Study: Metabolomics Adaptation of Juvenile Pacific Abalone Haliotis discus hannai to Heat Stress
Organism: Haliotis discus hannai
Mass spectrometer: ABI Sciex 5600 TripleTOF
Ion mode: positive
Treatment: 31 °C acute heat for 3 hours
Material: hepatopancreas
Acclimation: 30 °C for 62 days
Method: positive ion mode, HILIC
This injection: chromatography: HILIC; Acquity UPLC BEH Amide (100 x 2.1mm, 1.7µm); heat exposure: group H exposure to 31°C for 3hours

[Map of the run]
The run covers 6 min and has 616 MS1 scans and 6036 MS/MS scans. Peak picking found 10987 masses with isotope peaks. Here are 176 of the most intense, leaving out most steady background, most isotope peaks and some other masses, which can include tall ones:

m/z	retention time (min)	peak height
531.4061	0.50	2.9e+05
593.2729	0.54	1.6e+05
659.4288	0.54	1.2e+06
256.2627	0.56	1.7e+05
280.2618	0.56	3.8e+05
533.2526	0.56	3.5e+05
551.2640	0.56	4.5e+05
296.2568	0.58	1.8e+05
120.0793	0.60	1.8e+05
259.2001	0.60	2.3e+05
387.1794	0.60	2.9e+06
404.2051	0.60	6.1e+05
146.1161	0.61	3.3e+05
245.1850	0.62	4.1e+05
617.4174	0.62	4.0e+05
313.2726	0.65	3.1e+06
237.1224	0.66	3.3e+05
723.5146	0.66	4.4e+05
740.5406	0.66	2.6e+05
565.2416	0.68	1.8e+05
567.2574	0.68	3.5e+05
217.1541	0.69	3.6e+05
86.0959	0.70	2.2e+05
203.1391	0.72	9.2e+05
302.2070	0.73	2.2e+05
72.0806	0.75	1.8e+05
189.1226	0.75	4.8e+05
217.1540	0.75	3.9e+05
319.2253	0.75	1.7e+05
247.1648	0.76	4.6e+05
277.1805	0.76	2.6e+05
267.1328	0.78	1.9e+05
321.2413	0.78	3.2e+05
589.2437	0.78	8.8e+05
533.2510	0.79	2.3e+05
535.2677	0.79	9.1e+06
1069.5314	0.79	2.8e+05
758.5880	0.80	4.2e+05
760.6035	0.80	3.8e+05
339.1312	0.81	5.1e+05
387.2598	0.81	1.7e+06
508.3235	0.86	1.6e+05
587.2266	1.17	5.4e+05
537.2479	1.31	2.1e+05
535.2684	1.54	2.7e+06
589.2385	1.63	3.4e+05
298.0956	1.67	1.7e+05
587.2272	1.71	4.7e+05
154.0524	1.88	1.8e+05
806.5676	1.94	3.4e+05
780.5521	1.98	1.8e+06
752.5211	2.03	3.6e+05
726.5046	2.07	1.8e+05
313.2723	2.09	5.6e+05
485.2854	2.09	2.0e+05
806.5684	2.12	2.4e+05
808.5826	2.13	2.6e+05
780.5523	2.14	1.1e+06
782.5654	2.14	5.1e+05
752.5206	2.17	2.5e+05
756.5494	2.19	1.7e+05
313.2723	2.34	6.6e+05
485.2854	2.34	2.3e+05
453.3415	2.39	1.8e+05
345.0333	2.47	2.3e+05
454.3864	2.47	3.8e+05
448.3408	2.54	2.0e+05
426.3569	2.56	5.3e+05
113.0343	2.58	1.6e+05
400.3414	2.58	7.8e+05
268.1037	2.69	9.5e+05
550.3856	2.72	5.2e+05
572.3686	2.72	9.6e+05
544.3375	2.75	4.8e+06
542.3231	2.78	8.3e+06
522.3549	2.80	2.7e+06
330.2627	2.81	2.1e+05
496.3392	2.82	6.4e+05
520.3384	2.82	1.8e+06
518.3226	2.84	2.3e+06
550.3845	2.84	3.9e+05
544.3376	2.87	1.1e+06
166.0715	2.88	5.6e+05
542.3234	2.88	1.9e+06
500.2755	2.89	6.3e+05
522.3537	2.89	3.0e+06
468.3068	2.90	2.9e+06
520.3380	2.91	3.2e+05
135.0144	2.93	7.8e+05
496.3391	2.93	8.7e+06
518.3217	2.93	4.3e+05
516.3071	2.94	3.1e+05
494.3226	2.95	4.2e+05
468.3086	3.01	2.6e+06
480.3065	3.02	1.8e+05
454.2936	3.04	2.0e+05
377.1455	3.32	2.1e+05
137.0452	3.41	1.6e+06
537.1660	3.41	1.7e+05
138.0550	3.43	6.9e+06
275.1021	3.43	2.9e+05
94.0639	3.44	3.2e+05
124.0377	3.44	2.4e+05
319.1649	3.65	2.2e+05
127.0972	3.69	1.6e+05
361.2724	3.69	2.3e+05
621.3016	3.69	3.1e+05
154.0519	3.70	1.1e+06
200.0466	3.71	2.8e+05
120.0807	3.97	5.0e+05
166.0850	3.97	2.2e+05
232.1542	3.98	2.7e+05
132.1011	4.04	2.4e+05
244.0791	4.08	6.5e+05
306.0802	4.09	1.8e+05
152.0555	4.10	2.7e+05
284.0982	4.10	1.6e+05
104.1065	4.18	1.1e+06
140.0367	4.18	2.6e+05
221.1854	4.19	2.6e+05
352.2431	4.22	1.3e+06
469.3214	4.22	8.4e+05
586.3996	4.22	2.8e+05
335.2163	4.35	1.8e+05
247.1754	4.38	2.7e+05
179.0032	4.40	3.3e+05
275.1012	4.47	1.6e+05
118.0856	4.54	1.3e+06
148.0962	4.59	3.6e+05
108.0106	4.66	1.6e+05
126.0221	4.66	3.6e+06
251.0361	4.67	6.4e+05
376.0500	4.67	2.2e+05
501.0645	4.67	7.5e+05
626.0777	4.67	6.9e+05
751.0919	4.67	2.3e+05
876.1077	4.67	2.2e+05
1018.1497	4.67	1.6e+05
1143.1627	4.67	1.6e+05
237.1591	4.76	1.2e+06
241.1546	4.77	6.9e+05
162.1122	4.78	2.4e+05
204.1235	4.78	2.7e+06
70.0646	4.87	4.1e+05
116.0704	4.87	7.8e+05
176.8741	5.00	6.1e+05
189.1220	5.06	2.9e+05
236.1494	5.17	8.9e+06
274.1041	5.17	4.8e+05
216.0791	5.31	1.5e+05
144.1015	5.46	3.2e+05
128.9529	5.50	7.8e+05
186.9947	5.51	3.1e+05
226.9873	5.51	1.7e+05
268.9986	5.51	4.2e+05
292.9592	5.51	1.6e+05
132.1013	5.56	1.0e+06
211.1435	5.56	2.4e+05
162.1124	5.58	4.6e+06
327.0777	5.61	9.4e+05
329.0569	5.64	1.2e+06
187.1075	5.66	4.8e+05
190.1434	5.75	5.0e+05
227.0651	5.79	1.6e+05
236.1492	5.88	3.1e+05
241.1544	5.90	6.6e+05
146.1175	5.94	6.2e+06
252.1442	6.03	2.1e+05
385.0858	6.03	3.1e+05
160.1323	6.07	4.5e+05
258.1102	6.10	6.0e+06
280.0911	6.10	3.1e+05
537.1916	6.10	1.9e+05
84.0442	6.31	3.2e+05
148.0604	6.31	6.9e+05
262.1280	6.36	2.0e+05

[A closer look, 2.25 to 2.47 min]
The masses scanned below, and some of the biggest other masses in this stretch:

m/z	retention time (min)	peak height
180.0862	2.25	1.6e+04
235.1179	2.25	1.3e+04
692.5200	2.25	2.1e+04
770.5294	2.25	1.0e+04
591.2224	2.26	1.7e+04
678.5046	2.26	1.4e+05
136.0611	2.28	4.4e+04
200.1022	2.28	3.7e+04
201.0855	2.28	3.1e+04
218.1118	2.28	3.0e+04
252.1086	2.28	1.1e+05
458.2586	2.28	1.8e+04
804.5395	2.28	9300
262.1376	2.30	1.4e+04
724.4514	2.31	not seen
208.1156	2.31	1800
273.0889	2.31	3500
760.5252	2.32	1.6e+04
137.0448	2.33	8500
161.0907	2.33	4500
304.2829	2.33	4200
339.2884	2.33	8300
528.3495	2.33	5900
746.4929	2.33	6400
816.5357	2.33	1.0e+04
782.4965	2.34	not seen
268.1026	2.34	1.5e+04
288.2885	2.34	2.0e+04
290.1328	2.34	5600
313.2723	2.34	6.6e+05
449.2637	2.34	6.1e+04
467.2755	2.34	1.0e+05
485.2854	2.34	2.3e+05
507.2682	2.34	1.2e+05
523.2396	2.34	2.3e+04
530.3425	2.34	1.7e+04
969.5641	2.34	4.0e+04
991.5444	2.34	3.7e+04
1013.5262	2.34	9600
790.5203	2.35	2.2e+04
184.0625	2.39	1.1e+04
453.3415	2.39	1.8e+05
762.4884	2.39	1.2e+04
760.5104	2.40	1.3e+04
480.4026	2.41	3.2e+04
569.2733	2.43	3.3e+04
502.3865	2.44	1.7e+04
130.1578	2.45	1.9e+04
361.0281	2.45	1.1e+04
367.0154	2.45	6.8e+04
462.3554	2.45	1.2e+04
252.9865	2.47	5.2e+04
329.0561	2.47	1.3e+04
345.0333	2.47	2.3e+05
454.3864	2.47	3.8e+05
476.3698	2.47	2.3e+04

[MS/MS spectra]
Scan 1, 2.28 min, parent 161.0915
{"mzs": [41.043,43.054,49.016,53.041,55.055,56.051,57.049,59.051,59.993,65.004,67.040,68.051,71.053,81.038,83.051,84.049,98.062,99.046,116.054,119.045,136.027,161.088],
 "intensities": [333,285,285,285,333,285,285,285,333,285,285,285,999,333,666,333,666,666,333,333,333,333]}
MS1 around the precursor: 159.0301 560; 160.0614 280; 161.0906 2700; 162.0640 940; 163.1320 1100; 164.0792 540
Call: Tentative composition C6H13N2O3+. The call may need more than this one scan. Some main peaks are unassigned, so the spectrum may be mixed.

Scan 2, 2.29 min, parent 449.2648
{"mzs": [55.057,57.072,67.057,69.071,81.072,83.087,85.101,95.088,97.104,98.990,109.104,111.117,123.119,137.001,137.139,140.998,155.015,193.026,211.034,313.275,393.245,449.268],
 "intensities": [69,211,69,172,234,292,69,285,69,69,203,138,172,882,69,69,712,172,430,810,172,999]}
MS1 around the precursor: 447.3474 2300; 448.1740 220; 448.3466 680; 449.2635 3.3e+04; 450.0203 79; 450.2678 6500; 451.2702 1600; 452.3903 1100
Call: Ranked ion formulas (unconfirmed): C22H42O7P+, score 0.53. If right, neutral C22H41O7P, [M+H]+. Assuming C22H42O7P+: assigned product ions: 393.245 C19H38O6P+, 313.275 C19H37O3+, 193.026 C6H10O5P+, 137.001 C3H6O4P+, 123.119 C9H15+, 111.117 C8H15+, 95.088 C7H11+, 85.101 C6H13+, 83.087 C6H11+, 81.072 C6H9+, 69.071 C5H9+. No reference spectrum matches.

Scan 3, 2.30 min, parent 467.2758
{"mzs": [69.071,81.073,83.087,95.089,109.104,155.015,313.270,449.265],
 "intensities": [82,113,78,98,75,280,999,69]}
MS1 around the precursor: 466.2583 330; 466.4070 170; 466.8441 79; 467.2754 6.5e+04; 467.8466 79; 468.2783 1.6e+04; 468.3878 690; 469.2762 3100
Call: Tentative composition C22H44O8P+.
Peak formulas, by exact mass: m/z 69.071 C5H9+; m/z 83.087 C6H11+

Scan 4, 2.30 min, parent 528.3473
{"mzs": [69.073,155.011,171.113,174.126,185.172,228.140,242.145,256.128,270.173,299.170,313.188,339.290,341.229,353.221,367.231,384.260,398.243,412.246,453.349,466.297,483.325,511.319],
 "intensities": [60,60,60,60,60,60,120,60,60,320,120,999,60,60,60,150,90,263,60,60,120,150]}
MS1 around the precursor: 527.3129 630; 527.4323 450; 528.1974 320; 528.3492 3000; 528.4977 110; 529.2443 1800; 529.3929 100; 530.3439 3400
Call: Precursor ion composition C24H46N7O6+; no structure assigned.
Peak formulas, by exact mass: m/z 155.011 C5H3N2O4+; m/z 171.113 C8H15N2O2+; m/z 228.140 C15H18NO+; m/z 256.128 C6H18N5O6+; m/z 299.170 C8H23N6O6+; m/z 353.221 C17H29N4O4+ loss of C7H17N3O2; m/z 367.231 C13H31N6O6+ loss of C11H15N

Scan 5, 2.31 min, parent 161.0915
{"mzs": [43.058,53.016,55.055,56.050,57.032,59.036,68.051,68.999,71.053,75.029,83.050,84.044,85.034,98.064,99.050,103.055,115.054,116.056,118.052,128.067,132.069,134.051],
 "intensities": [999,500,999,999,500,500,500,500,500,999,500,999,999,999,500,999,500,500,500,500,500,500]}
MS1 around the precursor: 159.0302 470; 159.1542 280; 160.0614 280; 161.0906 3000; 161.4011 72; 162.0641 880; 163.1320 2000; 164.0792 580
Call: Tentative composition C6H13N2O3+. The call may need more than this one scan. Some main peaks are unassigned, so the spectrum may be mixed.

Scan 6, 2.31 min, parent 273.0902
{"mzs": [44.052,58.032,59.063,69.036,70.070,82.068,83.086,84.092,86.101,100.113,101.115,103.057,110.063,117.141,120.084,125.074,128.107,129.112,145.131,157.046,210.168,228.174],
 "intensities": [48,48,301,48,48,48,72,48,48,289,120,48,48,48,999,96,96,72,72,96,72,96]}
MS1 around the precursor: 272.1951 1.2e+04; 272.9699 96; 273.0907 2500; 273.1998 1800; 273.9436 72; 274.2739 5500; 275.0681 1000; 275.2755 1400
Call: Fragments with one fitting formula: 100.113 C6H14N+, 83.086 C6H11+. No formula scored well. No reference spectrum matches.

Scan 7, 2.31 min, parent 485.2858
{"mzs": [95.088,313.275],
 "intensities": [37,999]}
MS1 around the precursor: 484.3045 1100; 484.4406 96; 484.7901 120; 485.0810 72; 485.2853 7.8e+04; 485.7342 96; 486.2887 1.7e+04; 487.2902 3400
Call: C22H45O9P, [M+H]+: LPG 16:0 or an isomer (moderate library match).
Peak formulas, by exact mass: m/z 313.275 C19H37O3+ loss of C3H9O6P

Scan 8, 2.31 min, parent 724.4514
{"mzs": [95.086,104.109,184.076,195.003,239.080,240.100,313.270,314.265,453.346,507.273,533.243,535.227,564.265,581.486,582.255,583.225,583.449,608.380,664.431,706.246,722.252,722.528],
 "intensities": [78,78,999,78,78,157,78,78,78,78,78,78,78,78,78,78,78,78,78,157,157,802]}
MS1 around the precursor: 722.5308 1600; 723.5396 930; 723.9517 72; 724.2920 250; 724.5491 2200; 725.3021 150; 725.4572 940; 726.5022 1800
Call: Fragments with one fitting formula: 104.109 C5H14NO+, 95.086 C7H11+. No formula scored well. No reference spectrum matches.

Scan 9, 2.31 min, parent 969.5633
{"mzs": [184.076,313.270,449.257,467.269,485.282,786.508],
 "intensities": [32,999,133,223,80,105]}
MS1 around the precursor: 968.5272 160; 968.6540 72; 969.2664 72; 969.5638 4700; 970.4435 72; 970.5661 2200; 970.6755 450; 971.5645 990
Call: Appears at about the same time as scan 7, and the two masses fit one molecule, C22H45O9P, as [M+H]+ there and [2M+H]+ here. A weak lead: LPG 16:0, C22H45O9P, [2M+H]+. This ion alone may not settle the call.

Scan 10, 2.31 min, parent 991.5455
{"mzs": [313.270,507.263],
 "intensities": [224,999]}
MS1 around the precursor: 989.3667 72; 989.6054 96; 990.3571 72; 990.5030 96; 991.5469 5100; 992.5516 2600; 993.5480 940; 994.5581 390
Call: Appears at about the same time as scan 7, and the two masses fit one molecule, C22H45O9P, as [M+H]+ there and [2M+Na]+ here. A weak lead: LPG 16:0, C22H45O9P, [2M+Na]+. This ion alone may not settle the call.

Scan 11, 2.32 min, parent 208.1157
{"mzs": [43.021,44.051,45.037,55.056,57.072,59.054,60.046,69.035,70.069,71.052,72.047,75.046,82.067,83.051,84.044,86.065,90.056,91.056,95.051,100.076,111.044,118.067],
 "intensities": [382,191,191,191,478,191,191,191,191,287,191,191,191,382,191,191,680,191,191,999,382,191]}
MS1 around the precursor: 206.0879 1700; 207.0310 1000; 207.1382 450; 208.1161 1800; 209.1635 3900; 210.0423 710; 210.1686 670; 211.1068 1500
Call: Fragments with one fitting formula: 82.067 C5H8N+, 44.051 C2H6N+. No formula scored well. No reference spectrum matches.

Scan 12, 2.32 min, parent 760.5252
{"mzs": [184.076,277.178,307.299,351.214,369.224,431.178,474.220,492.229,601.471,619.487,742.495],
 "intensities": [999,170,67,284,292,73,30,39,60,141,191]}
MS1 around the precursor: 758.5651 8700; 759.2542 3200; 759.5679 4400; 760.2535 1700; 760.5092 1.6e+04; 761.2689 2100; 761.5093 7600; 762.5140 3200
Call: Lipid: PC O-36:8 (C44H74NO7P, [M+H]+). Sum composition; the individual chains are not resolved.
Peak formulas, by exact mass: m/z 307.299 C21H39O+; m/z 601.471 C41H61O3+; m/z 619.487 C38H68O4P+ loss of C6H7NO3

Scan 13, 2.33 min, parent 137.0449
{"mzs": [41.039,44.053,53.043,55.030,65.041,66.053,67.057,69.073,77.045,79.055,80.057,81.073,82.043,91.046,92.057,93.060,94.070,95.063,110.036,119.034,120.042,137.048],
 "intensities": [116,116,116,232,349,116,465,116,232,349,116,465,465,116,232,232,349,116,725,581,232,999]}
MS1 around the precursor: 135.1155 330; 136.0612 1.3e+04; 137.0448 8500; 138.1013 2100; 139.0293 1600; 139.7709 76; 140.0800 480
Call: Fragments with one fitting formula: 55.030 C2H3N2+. No formula scored well. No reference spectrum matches.

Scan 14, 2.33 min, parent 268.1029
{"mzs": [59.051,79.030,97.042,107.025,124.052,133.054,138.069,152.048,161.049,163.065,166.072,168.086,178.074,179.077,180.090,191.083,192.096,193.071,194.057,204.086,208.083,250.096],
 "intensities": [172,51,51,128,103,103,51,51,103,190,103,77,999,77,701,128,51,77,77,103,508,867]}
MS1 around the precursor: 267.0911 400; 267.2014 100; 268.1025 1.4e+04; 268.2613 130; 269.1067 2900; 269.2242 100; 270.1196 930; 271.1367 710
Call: C10H14N5O4+; most likely C10H13N5O4 as [M+H]+. No structure assigned.
Ranked candidates for C10H13N5O4 [M+H]+: 35% Formycin-A, Nc1ncnc2c(C3OC(CO)C(O)C3O)n[nH]c12; 11% 2-(6-amino-3H-purin-2-yl)-5-(hydroxymethyl)oxolane-3,4-diol, Nc1nc(C2OC(CO)C(O)C2O)[nH]c2ncnc1-2; 4% 2-(6-amino-7H-purin-8-yl)-5-(hydroxymethyl)oxolane-3,4-diol, Nc1ncnc2nc(C3OC(CO)C(O)C3O)[nH]c12; 50% something else
Peak formulas, by exact mass: m/z 59.051 C3H7O+; m/z 79.030 C4H3N2+ loss of C6H11N3O4; m/z 107.025 C5H3N2O+ loss of C5H11N3O3; m/z 124.052 C5H6N3O+ loss of C5H8N2O3; m/z 178.074 C7H8N5O+ loss of C3H6O3; m/z 180.090 C7H10N5O+ loss of C3H4O3; m/z 194.057 C8H8N3O3+ loss of C2H6N2O; m/z 208.083 C8H10N5O2+ loss of C2H4O2; m/z 250.096 C10H12N5O3+ loss of H2O

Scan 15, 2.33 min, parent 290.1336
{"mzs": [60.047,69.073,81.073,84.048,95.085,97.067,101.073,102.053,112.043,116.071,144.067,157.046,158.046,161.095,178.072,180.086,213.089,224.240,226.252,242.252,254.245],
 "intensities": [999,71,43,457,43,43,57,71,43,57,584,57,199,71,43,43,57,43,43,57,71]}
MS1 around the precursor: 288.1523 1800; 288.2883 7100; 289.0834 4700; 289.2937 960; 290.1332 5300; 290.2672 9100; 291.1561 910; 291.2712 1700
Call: C11H20N3O6+; most likely C11H19N3O6 as [M+H]+. No structure assigned. Some main peaks are unassigned, so the spectrum may be mixed. The spectrum may be mixed.

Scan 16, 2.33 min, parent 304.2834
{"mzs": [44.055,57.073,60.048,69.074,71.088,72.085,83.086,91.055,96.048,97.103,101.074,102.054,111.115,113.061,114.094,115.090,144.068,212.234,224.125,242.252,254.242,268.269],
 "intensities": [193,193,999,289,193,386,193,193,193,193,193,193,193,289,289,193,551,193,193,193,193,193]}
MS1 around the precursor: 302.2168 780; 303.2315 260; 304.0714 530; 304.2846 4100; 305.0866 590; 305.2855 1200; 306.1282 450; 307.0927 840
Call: Fragments with one fitting formula: 102.054 C4H8NO2+, 97.103 C7H13+, 91.055 C7H7+, 83.086 C6H11+. Often a marker: 91.055 (benzyl or tropylium); isomers are possible. No formula scored well. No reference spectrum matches.

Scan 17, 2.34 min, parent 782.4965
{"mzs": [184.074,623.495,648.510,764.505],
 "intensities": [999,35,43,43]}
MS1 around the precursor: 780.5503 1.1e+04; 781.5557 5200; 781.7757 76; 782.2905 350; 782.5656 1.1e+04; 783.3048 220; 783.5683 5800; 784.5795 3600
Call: Tentative composition C42H73NO10P+. Likely class: Glycerophospholipids.
Peak formulas, by exact mass: m/z 184.074 C5H15NO4P+

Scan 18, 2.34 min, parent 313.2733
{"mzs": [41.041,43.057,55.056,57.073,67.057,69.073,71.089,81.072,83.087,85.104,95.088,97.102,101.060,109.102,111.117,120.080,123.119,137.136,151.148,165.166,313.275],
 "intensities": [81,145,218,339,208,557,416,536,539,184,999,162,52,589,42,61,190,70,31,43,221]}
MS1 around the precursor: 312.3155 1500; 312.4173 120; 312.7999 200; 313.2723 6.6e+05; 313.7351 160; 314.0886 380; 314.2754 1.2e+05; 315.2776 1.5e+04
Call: Ion formula C19H37O3+; adduct and structure open.
Peak formulas, by exact mass: m/z 81.072 C6H9+; m/z 83.087 C6H11+; m/z 95.088 C7H11+; m/z 97.102 C7H13+; m/z 101.060 C5H9O2+; m/z 109.102 C8H13+; m/z 111.117 C8H15+; m/z 123.119 C9H15+ loss of C10H22O3; m/z 165.166 C12H21+ loss of C7H16O3; m/z 313.275 C19H37O3+ precursor

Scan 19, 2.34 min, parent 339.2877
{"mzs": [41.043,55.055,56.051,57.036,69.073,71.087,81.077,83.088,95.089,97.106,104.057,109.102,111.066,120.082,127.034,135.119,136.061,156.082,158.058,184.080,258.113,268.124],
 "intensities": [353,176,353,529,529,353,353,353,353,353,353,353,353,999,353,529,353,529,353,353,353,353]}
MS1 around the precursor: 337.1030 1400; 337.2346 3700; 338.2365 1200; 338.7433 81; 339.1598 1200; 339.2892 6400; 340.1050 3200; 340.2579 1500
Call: Appears at about the same time as scan 4, which has this ion among its fragments, so it may be a piece broken off in the ion source. Without that clue: Fragments with one fitting formula: 135.119 C10H15+, 120.082 C8H10N+, 111.066 C4H7N4+, 109.102 C8H13+, 71.087 C5H11+, 56.051 C3H6N+, 55.055 C4H7+. Often a marker: 120.082 (phenylalanine immonium); isomers are possible. No formula scored well. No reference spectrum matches.

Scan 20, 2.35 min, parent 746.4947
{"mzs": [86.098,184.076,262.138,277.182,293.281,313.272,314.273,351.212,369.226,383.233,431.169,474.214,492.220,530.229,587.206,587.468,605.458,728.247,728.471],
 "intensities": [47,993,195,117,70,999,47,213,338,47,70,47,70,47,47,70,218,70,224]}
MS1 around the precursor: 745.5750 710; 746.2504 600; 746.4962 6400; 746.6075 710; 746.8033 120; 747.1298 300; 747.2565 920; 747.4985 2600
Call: Tentative composition C39H73NO10P+. Likely class: Glycerophospholipids.
Peak formulas, by exact mass: m/z 86.098 C5H12N+; m/z 277.182 C17H25O3+; m/z 369.226 C27H29O+; m/z 605.458 C33H66O7P+ loss of C6H7NO3

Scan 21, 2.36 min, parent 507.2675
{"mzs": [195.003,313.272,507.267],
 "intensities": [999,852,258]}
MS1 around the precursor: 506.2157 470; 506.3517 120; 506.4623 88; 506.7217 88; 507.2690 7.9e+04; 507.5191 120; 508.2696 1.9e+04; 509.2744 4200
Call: Elutes with scan 7, and together they fit one molecule, C22H45O9P, as [M+H]+ there and [M+Na]+ here. Lipid LPG 16:0 (C22H45O9P, [M+Na]+); chains and positions are not fixed.
Peak formulas, by exact mass: m/z 195.003 C3H9NaO6P+

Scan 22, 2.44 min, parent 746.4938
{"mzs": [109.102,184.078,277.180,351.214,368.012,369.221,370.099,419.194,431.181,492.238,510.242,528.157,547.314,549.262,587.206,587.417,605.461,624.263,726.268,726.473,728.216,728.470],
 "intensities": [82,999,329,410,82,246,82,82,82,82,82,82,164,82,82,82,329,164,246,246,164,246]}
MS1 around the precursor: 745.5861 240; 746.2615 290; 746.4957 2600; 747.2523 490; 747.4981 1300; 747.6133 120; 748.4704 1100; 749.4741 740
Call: Tentative composition C39H73NO10P+.
Peak formulas, by exact mass: m/z 109.102 C8H13+; m/z 184.078 C12H10NO+; m/z 277.180 C17H25O3+; m/z 492.238 C22H39NO9P+

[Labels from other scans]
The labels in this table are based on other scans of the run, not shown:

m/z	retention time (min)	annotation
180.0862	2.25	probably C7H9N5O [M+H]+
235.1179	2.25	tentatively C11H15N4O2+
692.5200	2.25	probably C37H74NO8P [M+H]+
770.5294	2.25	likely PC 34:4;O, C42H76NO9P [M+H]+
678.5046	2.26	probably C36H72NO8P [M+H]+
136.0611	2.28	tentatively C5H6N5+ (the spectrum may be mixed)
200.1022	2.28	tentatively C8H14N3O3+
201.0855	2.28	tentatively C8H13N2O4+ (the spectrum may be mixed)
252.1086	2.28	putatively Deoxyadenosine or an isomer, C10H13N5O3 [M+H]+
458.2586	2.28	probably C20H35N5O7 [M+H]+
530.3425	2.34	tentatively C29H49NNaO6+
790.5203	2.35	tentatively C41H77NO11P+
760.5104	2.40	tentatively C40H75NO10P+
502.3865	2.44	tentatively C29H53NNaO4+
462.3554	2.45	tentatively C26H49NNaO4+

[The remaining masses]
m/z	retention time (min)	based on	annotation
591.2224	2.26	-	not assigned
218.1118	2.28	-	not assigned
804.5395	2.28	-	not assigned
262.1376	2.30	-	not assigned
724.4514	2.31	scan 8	not assigned
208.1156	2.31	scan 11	not assigned
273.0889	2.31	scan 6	not assigned
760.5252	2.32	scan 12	PC O-36:8, C44H74NO7P [M+H]+
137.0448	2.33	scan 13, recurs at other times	not assigned (perhaps background, or a peak's tail)
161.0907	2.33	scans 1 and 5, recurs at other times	tentatively C6H13N2O3+ (the spectrum may be mixed) (perhaps background, or a peak's tail)
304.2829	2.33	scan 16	not assigned
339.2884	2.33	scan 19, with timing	probably an in-source fragment of the molecule that gives 528.3495 (C24H46N7O6+)
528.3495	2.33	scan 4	C24H46N7O6+
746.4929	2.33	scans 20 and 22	tentatively C39H73NO10P+
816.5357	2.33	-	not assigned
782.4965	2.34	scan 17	tentatively C42H73NO10P+ (not in the survey scan, so doubtful)
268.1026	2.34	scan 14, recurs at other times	probably C10H13N5O4 [M+H]+ (perhaps background, or a peak's tail)
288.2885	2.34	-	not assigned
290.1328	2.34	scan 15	probably C11H19N3O6 [M+H]+ (the spectrum may be mixed)
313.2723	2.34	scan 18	C19H37O3+
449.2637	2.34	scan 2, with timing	probably [M+H-2H2O]+ of the molecule that gives 969.5641 (tentatively LPG 16:0)
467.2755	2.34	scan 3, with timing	probably [M+H-H2O]+ of the molecule that gives 969.5641 (tentatively LPG 16:0)
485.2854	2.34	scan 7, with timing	probably [M+H]+ of the molecule that gives 507.2682 (LPG 16:0)
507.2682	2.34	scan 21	LPG 16:0, C22H45O9P [M+Na]+
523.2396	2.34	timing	probably [M+K]+ of the molecule that gives 507.2682 (LPG 16:0)
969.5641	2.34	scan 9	tentatively LPG 16:0, C22H45O9P [2M+H]+
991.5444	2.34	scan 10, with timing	probably [2M+Na]+ of the molecule that gives 507.2682 (LPG 16:0)
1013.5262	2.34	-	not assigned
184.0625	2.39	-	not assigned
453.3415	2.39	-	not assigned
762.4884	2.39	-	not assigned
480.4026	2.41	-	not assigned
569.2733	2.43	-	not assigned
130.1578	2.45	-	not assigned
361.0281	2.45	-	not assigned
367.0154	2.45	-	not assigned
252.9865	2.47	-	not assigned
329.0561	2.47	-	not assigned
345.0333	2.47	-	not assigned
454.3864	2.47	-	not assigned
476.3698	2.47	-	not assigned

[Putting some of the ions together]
- At 2.34 min, 4 masses probably come from one molecule, LPG 16:0 (C22H45O9P): 507.2682 [M+Na]+, 485.2854 [M+H]+, 523.2396 [M+K]+ and 991.5444 [2M+Na]+.
- At 2.34 min, 3 masses probably come from one molecule, tentatively LPG 16:0 (C22H45O9P): 969.5641 [2M+H]+, 467.2755 [M+H-H2O]+ and 449.2637 [M+H-2H2O]+.